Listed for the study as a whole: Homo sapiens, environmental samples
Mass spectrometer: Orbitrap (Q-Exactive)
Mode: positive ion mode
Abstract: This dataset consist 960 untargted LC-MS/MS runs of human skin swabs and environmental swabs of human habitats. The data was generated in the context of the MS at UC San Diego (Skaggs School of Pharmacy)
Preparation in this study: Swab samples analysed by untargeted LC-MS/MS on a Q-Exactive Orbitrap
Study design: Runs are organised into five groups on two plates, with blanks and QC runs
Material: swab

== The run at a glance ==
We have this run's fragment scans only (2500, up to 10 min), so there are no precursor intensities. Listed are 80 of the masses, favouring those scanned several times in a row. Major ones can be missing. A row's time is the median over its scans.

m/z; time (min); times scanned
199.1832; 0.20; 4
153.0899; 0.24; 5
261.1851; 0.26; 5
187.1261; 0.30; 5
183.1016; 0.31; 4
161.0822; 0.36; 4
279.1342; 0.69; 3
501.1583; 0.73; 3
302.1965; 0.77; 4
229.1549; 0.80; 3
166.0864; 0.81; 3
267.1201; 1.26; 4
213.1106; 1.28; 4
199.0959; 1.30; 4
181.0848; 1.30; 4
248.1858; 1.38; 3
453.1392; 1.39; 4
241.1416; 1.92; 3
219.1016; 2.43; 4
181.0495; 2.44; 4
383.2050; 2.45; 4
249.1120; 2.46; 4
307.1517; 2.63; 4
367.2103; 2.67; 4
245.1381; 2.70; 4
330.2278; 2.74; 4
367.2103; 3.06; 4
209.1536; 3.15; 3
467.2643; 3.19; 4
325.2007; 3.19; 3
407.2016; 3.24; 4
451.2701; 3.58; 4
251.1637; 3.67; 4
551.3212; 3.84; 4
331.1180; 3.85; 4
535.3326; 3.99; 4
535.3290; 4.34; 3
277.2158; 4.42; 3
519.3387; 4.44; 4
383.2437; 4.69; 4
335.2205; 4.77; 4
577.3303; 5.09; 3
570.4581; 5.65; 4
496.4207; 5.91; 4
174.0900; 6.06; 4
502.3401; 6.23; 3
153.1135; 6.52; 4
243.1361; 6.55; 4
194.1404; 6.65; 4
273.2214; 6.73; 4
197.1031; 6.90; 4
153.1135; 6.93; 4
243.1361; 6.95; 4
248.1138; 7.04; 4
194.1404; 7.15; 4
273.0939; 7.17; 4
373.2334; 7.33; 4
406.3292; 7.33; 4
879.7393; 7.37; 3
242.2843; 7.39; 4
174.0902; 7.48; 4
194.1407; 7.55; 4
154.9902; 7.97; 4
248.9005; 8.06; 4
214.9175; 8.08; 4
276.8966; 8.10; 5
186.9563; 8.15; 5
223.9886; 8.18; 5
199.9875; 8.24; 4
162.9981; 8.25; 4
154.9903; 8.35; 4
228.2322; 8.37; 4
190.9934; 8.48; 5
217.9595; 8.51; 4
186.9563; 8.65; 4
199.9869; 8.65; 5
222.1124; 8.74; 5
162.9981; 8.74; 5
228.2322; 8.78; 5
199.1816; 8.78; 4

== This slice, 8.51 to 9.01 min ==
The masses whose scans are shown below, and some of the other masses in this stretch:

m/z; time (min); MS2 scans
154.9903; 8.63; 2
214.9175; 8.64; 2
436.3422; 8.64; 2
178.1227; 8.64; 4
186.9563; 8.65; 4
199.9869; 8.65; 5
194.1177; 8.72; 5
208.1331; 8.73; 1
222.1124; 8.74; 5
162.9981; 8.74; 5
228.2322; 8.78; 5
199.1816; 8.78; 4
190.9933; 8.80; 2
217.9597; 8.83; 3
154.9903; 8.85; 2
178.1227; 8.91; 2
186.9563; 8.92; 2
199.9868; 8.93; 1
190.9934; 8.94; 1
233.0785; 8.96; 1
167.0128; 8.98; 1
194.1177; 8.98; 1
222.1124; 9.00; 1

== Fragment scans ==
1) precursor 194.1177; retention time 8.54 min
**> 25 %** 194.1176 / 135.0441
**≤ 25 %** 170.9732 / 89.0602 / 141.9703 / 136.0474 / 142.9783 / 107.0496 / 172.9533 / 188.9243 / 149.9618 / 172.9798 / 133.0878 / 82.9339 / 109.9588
The ion is C11H16NO2+. Confidence 0.90.

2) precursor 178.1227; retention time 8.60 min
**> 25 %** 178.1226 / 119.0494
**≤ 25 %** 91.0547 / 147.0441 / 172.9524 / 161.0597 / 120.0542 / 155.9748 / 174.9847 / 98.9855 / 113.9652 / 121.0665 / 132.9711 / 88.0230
The ion is C11H16NO+. Confidence 1.00.

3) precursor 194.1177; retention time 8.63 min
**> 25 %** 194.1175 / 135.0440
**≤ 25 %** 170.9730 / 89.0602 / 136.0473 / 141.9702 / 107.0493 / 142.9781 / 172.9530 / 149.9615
The ion is C11H16NO2+. Confidence 0.99.

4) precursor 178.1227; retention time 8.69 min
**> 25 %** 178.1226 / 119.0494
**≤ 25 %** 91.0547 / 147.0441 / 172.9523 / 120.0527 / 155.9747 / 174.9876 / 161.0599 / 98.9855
The ion is C11H16NO+. Confidence 1.00.

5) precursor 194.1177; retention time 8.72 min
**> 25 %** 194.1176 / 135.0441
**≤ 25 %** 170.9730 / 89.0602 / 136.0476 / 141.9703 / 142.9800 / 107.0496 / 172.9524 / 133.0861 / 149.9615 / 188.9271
The ion is C11H16NO2+. Confidence 0.99.

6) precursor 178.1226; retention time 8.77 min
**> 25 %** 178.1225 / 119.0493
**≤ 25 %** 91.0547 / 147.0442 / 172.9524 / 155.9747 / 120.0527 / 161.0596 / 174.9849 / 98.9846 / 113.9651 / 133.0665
The ion is C11H16NO+. Confidence 1.00.

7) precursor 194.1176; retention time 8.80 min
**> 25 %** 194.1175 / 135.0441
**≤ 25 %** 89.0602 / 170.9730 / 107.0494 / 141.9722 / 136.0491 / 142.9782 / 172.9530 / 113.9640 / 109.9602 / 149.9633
The ion is C11H16NO2+. Confidence 0.99.

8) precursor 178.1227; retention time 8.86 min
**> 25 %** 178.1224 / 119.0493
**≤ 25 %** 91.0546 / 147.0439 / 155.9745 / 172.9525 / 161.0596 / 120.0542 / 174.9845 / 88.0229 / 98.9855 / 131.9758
The ion is C11H16NO+. Confidence 1.00.

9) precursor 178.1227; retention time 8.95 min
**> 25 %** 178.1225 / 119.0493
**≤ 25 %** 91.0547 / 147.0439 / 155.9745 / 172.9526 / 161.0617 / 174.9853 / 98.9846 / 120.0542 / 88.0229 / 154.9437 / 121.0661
The ion is C11H16NO+. Confidence 1.00.

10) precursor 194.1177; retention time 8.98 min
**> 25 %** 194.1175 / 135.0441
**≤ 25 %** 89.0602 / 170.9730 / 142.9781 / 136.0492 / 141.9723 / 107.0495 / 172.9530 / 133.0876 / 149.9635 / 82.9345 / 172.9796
The ion is C11H16NO2+. Confidence 0.90.

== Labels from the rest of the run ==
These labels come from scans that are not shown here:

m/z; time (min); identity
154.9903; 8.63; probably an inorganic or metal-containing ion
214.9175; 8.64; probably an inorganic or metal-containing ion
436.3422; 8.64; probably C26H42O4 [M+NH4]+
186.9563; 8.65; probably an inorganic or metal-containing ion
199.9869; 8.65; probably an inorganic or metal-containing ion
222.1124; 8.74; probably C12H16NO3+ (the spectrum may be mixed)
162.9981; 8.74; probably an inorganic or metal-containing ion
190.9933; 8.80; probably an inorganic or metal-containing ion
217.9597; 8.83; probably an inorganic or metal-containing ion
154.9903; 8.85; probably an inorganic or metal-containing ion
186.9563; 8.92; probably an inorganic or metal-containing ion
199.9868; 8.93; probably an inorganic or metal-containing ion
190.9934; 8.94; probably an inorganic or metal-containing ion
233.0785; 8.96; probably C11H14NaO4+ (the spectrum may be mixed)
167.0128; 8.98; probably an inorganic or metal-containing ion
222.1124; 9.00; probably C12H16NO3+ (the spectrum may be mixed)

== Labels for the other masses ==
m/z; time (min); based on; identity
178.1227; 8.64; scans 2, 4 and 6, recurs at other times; C11H16NO+ (perhaps background, or a peak's tail)
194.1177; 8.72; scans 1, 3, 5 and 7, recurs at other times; C11H16NO2+ (perhaps background, or a peak's tail)
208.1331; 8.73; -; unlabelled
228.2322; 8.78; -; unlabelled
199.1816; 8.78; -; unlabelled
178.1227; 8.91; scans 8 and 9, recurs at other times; C11H16NO+ (perhaps background, or a peak's tail)
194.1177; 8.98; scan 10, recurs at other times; C11H16NO2+ (perhaps background, or a peak's tail)